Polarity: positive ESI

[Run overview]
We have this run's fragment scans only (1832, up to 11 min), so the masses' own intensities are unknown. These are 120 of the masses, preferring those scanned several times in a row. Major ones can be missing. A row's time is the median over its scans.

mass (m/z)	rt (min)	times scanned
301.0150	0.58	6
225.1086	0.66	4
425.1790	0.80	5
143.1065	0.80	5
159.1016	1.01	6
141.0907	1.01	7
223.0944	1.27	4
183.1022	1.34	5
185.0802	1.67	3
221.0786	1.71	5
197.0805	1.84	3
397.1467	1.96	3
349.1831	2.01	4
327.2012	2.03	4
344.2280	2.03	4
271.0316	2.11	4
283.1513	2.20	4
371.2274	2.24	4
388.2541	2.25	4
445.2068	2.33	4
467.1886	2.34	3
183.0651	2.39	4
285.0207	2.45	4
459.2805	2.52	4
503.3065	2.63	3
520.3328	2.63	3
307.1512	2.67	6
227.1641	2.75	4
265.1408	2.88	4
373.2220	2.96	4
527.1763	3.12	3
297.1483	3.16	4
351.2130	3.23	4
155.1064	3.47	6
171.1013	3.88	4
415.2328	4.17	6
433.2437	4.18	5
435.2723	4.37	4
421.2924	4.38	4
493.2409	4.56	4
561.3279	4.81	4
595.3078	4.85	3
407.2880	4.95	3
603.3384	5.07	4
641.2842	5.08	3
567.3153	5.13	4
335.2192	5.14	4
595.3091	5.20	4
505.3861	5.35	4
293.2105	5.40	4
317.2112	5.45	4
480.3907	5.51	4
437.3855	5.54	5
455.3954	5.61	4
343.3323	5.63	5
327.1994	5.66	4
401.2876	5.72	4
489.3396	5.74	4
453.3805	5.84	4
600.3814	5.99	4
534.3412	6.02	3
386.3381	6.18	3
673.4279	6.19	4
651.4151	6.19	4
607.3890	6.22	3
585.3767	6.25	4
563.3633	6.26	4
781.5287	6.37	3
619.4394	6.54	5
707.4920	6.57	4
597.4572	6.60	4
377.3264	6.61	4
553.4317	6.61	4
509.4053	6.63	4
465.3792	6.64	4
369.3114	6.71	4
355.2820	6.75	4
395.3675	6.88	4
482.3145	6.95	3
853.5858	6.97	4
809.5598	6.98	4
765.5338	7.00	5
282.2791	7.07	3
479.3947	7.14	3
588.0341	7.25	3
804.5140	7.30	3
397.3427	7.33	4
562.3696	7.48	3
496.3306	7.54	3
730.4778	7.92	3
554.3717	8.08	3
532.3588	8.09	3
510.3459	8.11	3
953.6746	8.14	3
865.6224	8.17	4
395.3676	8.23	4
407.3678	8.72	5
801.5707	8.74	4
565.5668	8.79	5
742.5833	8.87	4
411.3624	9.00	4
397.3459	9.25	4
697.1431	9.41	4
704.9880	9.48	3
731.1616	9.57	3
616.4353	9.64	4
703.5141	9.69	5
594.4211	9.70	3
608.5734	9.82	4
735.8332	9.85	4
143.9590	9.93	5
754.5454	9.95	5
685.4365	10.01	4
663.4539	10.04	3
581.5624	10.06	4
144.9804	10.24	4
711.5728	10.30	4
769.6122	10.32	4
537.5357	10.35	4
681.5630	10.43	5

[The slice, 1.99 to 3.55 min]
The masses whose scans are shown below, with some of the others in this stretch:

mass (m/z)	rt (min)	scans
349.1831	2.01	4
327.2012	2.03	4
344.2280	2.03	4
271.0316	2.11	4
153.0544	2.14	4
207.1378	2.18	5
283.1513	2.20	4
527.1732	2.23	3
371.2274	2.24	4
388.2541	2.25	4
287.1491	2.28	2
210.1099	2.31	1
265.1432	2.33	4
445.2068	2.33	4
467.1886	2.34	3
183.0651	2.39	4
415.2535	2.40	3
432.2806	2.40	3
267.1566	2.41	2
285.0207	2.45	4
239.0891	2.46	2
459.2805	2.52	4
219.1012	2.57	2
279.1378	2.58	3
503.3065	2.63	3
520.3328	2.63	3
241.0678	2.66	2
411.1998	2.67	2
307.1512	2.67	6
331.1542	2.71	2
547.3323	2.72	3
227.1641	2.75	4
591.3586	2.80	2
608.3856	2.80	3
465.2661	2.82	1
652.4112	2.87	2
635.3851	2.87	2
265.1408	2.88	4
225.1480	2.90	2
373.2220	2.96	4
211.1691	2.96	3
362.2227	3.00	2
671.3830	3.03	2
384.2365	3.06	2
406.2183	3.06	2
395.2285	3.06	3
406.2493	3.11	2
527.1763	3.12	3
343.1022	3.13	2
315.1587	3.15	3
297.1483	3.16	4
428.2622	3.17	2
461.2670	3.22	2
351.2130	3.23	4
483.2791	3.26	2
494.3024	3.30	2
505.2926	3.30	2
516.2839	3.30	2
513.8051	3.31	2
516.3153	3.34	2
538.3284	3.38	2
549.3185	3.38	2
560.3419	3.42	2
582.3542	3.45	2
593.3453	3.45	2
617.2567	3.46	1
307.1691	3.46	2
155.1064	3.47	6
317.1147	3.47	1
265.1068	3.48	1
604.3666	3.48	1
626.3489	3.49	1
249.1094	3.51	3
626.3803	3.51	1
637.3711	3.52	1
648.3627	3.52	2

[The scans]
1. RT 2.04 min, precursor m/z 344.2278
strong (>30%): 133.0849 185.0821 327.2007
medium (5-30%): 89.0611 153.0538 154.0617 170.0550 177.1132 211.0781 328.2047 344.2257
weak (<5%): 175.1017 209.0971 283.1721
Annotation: Tentatively heptaethylene glycol, OCCOCCOCCOCCOCCOCCOCCO (C14H30O8, [M+NH4]+). A better scan would help confirm this. Confidence 0.54.
Annotated peaks: m/z 133.0849 C6H13O3+; m/z 153.0538 C8H9O3+; m/z 154.0617 C8H10O3+•; m/z 327.2007 C14H31O8+; m/z 344.2257 precursor
Structure candidates for C14H30O8 [M+NH4]+, most likely first: heptaethylene glycol, OCCOCCOCCOCCOCCOCCOCCO 0.54; not listed 0.46

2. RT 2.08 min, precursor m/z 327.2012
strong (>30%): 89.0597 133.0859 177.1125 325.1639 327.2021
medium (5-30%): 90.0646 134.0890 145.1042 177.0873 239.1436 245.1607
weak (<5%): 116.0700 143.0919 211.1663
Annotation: Appears at about the same time as scan 1, and the two masses fit one molecule, C14H30O8, as [M+NH4]+ there and [M+H]+ here. Tentatively heptaethylene glycol, OCCOCCOCCOCCOCCOCCOCCO (C14H30O8, [M+H]+). Confidence 0.54. Class: Organooxygen compounds. A better scan would help confirm this.
Annotated peaks: m/z 89.0597 C4H9O2+; m/z 133.0859 C6H13O3+; m/z 177.1125 C8H17O4+; m/z 327.2021 precursor
Structure candidates for C14H30O8 [M+H]+, most likely first: heptaethylene glycol, OCCOCCOCCOCCOCCOCCOCCO 0.54; not listed 0.46

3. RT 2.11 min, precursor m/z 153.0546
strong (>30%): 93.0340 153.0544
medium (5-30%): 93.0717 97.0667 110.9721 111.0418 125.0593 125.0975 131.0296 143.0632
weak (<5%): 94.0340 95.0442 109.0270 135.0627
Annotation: Likely formula C8H8O3 ([M+H]+, ion C8H9O3+).

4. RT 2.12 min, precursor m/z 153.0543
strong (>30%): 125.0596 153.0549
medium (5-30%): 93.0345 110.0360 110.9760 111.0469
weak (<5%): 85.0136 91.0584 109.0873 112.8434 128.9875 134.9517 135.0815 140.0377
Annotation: Likely formula C8H8O3 ([M+H]+, ion C8H9O3+). A better scan would help confirm this. Confidence 0.81.
Annotated peaks: m/z 110.0360 C6H6O2+•; m/z 125.0596 C7H9O2+; m/z 153.0549 precursor
Structure candidates for C8H8O3 [M+H]+, most likely first: 5-methoxy-4-oxocyclohexa-1,5-diene-1-carbaldehyde, COC1=CC(C=O)=CCC1=O 0.10; Vanillin, COc1cc(C=O)ccc1O 0.07; 4-methoxy-3-methyl-5-methylidenecyclopent-3-ene-1,2-dione, C=C1C(=O)C(=O)C(C)=C1OC 0.05; not listed 0.78

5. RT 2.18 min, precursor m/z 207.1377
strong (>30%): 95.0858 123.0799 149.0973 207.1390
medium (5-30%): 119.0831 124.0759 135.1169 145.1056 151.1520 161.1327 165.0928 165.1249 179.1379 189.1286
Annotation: The ion is C13H19O2+. A better scan would help confirm this.

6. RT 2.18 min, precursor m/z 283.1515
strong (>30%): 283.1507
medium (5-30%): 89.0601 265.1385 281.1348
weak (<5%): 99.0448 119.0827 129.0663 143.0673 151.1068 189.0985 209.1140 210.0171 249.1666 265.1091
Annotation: Ion formula probably C13H24NaO5+. A better scan would help confirm this.

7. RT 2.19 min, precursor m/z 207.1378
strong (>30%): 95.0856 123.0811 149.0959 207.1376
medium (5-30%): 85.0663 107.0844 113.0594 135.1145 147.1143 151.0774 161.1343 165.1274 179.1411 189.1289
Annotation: The ion is C13H19O2+. A better scan would help confirm this. Confidence 0.96.
Annotated peaks: m/z 95.0856 C7H11+; m/z 113.0594 C6H9O2+; m/z 123.0811 C8H11O+; m/z 149.0959 C10H13O+; m/z 165.1274 C11H17O+; m/z 207.1376 precursor
Structure candidates for C13H18O2 [M+H]+, most likely first: 4-Oxo-b-ionone, CC(=O)C=CC1=C(C)C(=O)CCC1(C)C 0.13; 3,5,5-trimethyl-4-[(E)-3-oxobut-1-enyl]cyclohex-3-en-1-one, CC(=O)C=CC1=C(C)CC(=O)CC1(C)C 0.11; CC(C)=CC1=C(C)C(=O)C(=O)CC1(C)C 0.05; not listed 0.71

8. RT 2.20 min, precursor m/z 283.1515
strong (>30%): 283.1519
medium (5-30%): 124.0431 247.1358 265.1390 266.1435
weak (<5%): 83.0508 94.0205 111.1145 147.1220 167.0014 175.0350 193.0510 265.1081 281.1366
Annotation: Ion formula probably C13H24NaO5+. A better scan would help confirm this.

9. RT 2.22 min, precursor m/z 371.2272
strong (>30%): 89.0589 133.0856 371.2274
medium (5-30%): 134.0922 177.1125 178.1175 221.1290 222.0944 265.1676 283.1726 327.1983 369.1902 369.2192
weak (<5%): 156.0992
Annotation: The ion is C16H35O9+. A better scan would help confirm this. Confidence 0.94.
Annotated peaks: m/z 89.0589 C4H9O2+; m/z 133.0856 C6H13O3+; m/z 177.1125 C8H17O4+; m/z 371.2274 precursor

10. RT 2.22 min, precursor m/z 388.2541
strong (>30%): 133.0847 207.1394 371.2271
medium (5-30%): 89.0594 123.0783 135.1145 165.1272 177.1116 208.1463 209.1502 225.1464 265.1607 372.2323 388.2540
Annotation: Tentatively Octaethylene glycol, OCCOCCOCCOCCOCCOCCOCCOCCO (C16H34O9, [M+NH4]+). A better scan would help confirm this. Confidence 0.56.
Annotated peaks: m/z 89.0594 C4H9O2+; m/z 165.1272 C11H17O+; m/z 177.1116 C8H17O4+; m/z 371.2271 C16H35O9+; m/z 388.2540 precursor
Structure candidates for C16H34O9 [M+NH4]+, most likely first: Octaethylene glycol, OCCOCCOCCOCCOCCOCCOCCOCCO 0.56; not listed 0.44

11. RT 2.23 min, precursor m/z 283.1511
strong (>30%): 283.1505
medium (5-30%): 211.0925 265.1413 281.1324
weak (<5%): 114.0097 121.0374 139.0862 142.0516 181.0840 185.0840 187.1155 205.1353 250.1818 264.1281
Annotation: Ion formula probably C13H24NaO5+. A better scan would help confirm this.

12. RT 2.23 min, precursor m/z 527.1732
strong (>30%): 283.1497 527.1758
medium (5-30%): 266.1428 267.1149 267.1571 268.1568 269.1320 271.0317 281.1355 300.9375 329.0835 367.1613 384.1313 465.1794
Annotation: Ion formula probably C22H32NaO13+. A better scan would help confirm this.

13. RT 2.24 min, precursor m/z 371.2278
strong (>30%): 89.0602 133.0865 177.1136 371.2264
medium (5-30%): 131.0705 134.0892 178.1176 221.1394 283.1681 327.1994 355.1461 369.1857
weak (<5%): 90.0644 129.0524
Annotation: Comes out with scan 10, and the two masses fit one molecule, C16H34O9, as [M+NH4]+ there and [M+H]+ here. That would make the ion C16H35O9+.
Annotated peaks: m/z 89.0602 C4H9O2+; m/z 131.0705 C6H11O3+; m/z 133.0865 C6H13O3+; m/z 371.2264 precursor

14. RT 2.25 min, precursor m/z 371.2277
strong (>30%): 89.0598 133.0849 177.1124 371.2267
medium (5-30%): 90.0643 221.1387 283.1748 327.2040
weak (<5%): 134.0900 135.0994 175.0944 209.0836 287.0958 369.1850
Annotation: Elutes with scan 10, and together they fit one molecule, C16H34O9, as [M+NH4]+ there and [M+H]+ here. So this ion is probably C16H35O9+.
Annotated peaks: m/z 89.0598 C4H9O2+; m/z 177.1124 C8H17O4+; m/z 221.1387 C10H21O5+; m/z 283.1748 C12H27O7+; m/z 371.2267 precursor

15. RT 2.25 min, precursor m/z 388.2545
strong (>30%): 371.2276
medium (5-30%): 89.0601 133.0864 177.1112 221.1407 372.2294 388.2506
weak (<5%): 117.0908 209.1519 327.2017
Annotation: Likely Octaethylene glycol, OCCOCCOCCOCCOCCOCCOCCOCCO (C16H34O9, [M+NH4]+). Confidence 0.89.
Annotated peaks: m/z 89.0601 C4H9O2+ (*CCOCCO); m/z 133.0864 C6H13O3+ (*CCOCCOCCO); m/z 177.1112 C8H17O4+ (*CCOCCOCCOCCO); m/z 371.2276 C16H35O9+; m/z 388.2506 precursor
Structure candidates for C16H34O9 [M+NH4]+, most likely first: Octaethylene glycol, OCCOCCOCCOCCOCCOCCOCCOCCO 0.89; not listed 0.11

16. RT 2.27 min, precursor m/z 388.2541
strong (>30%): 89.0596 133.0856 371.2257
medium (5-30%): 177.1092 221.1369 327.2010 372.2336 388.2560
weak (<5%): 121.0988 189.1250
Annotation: Ion formula probably C16H38NO9+. A better scan would help confirm this.

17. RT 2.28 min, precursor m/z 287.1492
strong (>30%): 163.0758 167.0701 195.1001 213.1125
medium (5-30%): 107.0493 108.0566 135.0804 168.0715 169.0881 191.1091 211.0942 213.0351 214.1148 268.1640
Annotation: Ion formula probably C14H23O6+. A better scan would help confirm this. Confidence 0.79.
Annotated peaks: m/z 107.0493 C7H7O+; m/z 135.0804 C9H11O+; m/z 167.0701 C9H11O3+; m/z 213.1125 C11H17O4+

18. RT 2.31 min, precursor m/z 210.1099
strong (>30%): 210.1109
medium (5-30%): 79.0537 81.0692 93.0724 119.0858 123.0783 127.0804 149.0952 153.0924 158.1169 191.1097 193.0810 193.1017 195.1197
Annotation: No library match. No formula scored well. Small ions: 81.0692 C6H9+.

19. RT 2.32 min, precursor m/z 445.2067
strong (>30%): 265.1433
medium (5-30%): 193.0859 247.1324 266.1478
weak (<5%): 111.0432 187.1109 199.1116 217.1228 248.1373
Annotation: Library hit: CC(C=CC1(O)C2(C)COC1(C)CC(OC1OC(CO)C(O)C(O)C1O)C2)=CC(=O)O; C21H32O10; [M+H]+. Stereochemistry is not determined.
Annotated peaks: m/z 111.0432 C6H7O2+; m/z 187.1109 C13H15O+; m/z 193.0859 C11H13O3+; m/z 199.1116 C14H15O+; m/z 217.1228 C14H17O2+; m/z 247.1324 C15H19O3+; m/z 265.1433 C15H21O4+

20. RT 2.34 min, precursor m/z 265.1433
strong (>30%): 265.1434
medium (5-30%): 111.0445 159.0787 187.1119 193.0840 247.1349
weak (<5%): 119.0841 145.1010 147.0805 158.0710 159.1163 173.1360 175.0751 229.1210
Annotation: The ion is C15H21O4+. A better scan would help confirm this.

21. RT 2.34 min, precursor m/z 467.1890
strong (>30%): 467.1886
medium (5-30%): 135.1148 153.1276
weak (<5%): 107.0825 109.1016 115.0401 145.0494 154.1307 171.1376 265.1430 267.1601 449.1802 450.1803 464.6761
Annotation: Elutes with scan 19, and together they fit one molecule, C21H32O10, as [M+H]+ there and [M+Na]+ here. The ion is then C21H32NaO10+.
Annotated peaks: m/z 109.1016 C8H13+; m/z 145.0494 C6H9O4+; m/z 153.1276 C10H17O+; m/z 171.1376 C10H19O2+; m/z 265.1430 C15H21O4+; m/z 467.1886 precursor

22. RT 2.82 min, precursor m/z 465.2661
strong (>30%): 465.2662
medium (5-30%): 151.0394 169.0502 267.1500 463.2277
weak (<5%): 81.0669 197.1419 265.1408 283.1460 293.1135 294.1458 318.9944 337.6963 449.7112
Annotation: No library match. No formula scored well.

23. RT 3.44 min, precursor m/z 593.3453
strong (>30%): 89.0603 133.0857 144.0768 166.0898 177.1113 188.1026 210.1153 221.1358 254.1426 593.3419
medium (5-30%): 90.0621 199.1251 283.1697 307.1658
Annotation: Ion formula probably C32H45N6O5+. Another ion of the same compound would help confirm this. Confidence 0.52.
Annotated peaks: m/z 144.0768 C5H10N3O2+; m/z 188.1026 C7H14N3O3+; m/z 210.1153 C14H14N2+•; m/z 283.1697 C19H23O2+; m/z 593.3419 precursor

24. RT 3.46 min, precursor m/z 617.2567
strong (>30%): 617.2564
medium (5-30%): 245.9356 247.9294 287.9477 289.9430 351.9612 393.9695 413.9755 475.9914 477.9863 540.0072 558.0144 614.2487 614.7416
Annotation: Ion formula probably C30H42NaO12+. A better scan would help confirm this.

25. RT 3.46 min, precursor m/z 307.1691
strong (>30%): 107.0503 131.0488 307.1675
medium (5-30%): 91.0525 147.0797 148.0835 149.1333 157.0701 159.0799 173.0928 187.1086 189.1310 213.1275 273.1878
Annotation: Ion formula probably C21H23O2+. Confidence 0.59.
Annotated peaks: m/z 131.0488 C9H7O+; m/z 147.0797 C10H11O+; m/z 149.1333 C11H17+; m/z 159.0799 C11H11O+; m/z 213.1275 C15H17O+; m/z 307.1675 precursor

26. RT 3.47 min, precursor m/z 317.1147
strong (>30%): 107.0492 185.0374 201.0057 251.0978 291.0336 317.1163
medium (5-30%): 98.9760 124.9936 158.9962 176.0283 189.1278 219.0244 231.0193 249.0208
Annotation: The ion is C19H18NaO3+. Another ion of the same compound would help confirm this. Some main peaks are unassigned, so the spectrum may be mixed.

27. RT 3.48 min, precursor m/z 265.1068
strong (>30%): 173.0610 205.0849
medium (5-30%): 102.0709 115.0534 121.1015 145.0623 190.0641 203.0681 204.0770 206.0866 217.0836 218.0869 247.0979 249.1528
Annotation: The ion is C14H17O5+.

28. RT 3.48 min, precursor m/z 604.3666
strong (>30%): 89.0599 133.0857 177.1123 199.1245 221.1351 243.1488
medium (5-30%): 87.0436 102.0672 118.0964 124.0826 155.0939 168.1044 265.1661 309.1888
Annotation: Ion formula probably C30H54NO11+. A better scan would help confirm this. Confidence 0.87.
Annotated peaks: m/z 87.0436 C4H7O2+; m/z 89.0599 C4H9O2+; m/z 133.0857 C6H13O3+; m/z 177.1123 C8H17O4+

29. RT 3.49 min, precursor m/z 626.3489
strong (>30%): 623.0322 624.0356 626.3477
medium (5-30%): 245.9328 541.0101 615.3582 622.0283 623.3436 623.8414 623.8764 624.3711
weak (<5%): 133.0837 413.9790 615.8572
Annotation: Ion formula probably C30H53NNaO11+. Another ion of the same compound would help confirm this. Some main peaks are unassigned, so the spectrum may be mixed.

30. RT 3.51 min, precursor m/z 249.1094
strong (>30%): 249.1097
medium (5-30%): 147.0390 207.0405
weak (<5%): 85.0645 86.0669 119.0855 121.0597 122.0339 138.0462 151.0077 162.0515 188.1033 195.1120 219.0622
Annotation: Ion formula probably C12H18NaO4+. A better scan would help confirm this.

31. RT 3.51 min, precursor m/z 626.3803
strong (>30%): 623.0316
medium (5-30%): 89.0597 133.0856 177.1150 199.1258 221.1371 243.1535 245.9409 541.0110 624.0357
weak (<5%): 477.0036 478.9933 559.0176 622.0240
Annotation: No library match. No formula scored well. Small ions: 133.0856 C6H13O3+, 89.0597 C4H9O2+. Possible markers: 133.0856 (polyethylene glycol unit).

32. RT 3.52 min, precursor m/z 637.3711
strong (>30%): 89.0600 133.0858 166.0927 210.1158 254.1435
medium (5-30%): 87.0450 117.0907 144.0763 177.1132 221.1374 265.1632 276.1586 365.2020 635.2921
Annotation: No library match. No formula scored well. Small ions: 144.0763 C5H10N3O2+, 133.0858 C6H13O3+, 117.0907 C6H13O2+, 89.0600 C4H9O2+. Possible markers: 133.0858 (polyethylene glycol unit), 89.0600 (polyethylene glycol unit).

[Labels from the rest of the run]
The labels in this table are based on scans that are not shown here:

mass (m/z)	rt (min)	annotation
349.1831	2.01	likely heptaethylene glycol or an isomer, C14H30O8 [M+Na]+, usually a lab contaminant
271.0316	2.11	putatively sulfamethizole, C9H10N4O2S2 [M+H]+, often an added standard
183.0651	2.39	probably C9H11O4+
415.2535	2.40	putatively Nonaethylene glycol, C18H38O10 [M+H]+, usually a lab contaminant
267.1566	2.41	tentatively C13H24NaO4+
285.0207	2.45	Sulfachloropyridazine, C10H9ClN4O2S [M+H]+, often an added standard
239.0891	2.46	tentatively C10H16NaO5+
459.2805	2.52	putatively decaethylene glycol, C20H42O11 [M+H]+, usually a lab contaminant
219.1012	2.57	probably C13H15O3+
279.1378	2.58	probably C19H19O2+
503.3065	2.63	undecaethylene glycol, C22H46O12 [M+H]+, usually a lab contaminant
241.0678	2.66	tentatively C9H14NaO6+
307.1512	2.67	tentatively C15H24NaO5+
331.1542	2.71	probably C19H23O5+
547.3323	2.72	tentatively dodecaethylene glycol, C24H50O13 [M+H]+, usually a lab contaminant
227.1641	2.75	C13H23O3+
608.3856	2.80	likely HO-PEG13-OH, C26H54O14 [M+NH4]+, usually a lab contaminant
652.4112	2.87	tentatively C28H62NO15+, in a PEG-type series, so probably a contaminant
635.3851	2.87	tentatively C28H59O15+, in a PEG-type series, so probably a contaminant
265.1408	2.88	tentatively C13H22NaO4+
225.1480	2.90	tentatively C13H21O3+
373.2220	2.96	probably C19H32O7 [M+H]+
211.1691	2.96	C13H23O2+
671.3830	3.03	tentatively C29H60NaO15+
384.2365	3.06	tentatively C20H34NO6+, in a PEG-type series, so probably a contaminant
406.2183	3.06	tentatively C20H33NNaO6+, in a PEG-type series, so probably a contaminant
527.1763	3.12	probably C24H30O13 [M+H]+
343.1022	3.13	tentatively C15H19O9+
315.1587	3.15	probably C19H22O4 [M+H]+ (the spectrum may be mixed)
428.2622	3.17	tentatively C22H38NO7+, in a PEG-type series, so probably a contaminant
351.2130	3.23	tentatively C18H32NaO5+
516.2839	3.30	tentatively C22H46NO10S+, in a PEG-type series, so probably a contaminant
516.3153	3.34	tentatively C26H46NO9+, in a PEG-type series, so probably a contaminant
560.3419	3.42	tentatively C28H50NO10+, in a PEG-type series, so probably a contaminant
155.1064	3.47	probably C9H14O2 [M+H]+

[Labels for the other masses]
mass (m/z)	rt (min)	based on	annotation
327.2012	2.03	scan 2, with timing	probably [M+H]+ of the molecule that gives 349.1831 (likely heptaethylene glycol or an isomer), usually a lab contaminant
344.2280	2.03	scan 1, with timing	probably [M+NH4]+ of the molecule that gives 349.1831 (likely heptaethylene glycol or an isomer), usually a lab contaminant
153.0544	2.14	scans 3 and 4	probably C8H8O3 [M+H]+
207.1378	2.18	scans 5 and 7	probably C13H19O2+
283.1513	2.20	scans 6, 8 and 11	tentatively C13H24NaO5+
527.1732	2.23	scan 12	tentatively C22H32NaO13+
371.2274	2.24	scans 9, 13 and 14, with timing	probably [M+H]+ of the molecule that gives 388.2541 (likely Octaethylene glycol), usually a lab contaminant
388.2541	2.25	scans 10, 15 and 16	likely Octaethylene glycol, C16H34O9 [M+NH4]+, usually a lab contaminant
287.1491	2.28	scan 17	tentatively C14H23O6+
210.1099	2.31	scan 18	not assigned
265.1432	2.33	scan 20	probably C15H21O4+
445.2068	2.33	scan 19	putatively CC(C=CC1(O)C2(C)COC1(C)CC(OC1OC(CO)C(O)C(O)C1O)C2)=CC(=O)O or an isomer, C21H32O10 [M+H]+
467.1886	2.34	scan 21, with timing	probably [M+Na]+ of the molecule that gives 445.2068 (C21H32O10)
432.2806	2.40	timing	probably [M+NH4]+ of the molecule that gives 415.2535 (putatively Nonaethylene glycol), usually a lab contaminant
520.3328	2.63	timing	probably [M+NH4]+ of the molecule that gives 503.3065 (undecaethylene glycol), usually a lab contaminant
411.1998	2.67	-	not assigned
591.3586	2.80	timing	probably [M+H]+ of the molecule that gives 608.3856 (likely HO-PEG13-OH), usually a lab contaminant
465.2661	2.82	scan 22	not assigned
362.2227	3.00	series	likely a PEG-type polymer or detergent, one of a series 44.026 Da apart in neutral mass
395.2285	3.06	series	likely a PEG-type polymer or detergent, one of a series 44.026 Da apart in neutral mass
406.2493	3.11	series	likely a PEG-type polymer or detergent, one of a series 44.026 Da apart in neutral mass
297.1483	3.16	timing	probably [M+H-H2O]+ of the molecule that gives 315.1587 (C19H22O4)
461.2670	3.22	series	likely a PEG-type polymer or detergent, one of a series 44.026 Da apart in neutral mass
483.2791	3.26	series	likely a PEG-type polymer or detergent, one of a series 44.026 Da apart in neutral mass
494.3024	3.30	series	likely a PEG-type polymer or detergent, one of a series 44.026 Da apart in neutral mass
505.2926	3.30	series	likely a PEG-type polymer or detergent, one of a series 44.026 Da apart in neutral mass
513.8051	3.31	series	likely a PEG-type polymer or detergent, one of a series 44.026 Da apart in neutral mass
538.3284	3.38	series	likely a PEG-type polymer or detergent, one of a series 44.026 Da apart in neutral mass
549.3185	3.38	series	likely a PEG-type polymer or detergent, one of a series 44.026 Da apart in neutral mass
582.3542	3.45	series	likely a PEG-type polymer or detergent, one of a series 44.026 Da apart in neutral mass
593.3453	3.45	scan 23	tentatively C32H45N6O5+
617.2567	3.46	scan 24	tentatively C30H42NaO12+
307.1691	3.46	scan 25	tentatively C21H23O2+
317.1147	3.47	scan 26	probably C19H18NaO3+ (the spectrum may be mixed)
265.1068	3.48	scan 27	probably C14H17O5+
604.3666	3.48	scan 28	tentatively C30H54NO11+, in a PEG-type series, so probably a contaminant
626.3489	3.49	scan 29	tentatively C30H53NNaO11+ (the spectrum may be mixed), in a PEG-type series, so probably a contaminant
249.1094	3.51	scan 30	tentatively C12H18NaO4+
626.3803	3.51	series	likely a PEG-type polymer or detergent, one of a series 44.026 Da apart in neutral mass
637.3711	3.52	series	likely a PEG-type polymer or detergent, one of a series 44.026 Da apart in neutral mass
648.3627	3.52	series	likely a PEG-type polymer or detergent, one of a series 44.026 Da apart in neutral mass

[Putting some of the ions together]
- At 2.01 min, 3 masses probably come from one molecule, likely heptaethylene glycol or an isomer (C14H30O8), usually a lab contaminant: 349.1831 [M+Na]+, 327.2012 [M+H]+ and 344.2280 [M+NH4]+.
- At 2.25 min, 2 masses probably come from one molecule, likely Octaethylene glycol (C16H34O9), usually a lab contaminant: 388.2541 [M+NH4]+ and 371.2274 [M+H]+.
- At 2.33 min, 2 masses probably come from one molecule, putatively CC(C=CC1(O)C2(C)COC1(C)CC(OC1OC(CO)C(O)C(O)C1O)C2)=CC(=O)O or an isomer (C21H32O10): 445.2068 [M+H]+ and 467.1886 [M+Na]+.
- At 2.40 min, 2 masses probably come from one molecule, putatively Nonaethylene glycol (C18H38O10), usually a lab contaminant: 415.2535 [M+H]+ and 432.2806 [M+NH4]+.
- At 2.63 min, 2 masses probably come from one molecule, undecaethylene glycol (C22H46O12), usually a lab contaminant: 503.3065 [M+H]+ and 520.3328 [M+NH4]+.
- At 2.80 min, 2 masses probably come from one molecule, likely HO-PEG13-OH (C26H54O14), usually a lab contaminant: 608.3856 [M+NH4]+ and 591.3586 [M+H]+.
- At 3.15 min, 2 masses probably come from one molecule, C19H22O4: 315.1587 [M+H]+ and 297.1483 [M+H-H2O]+.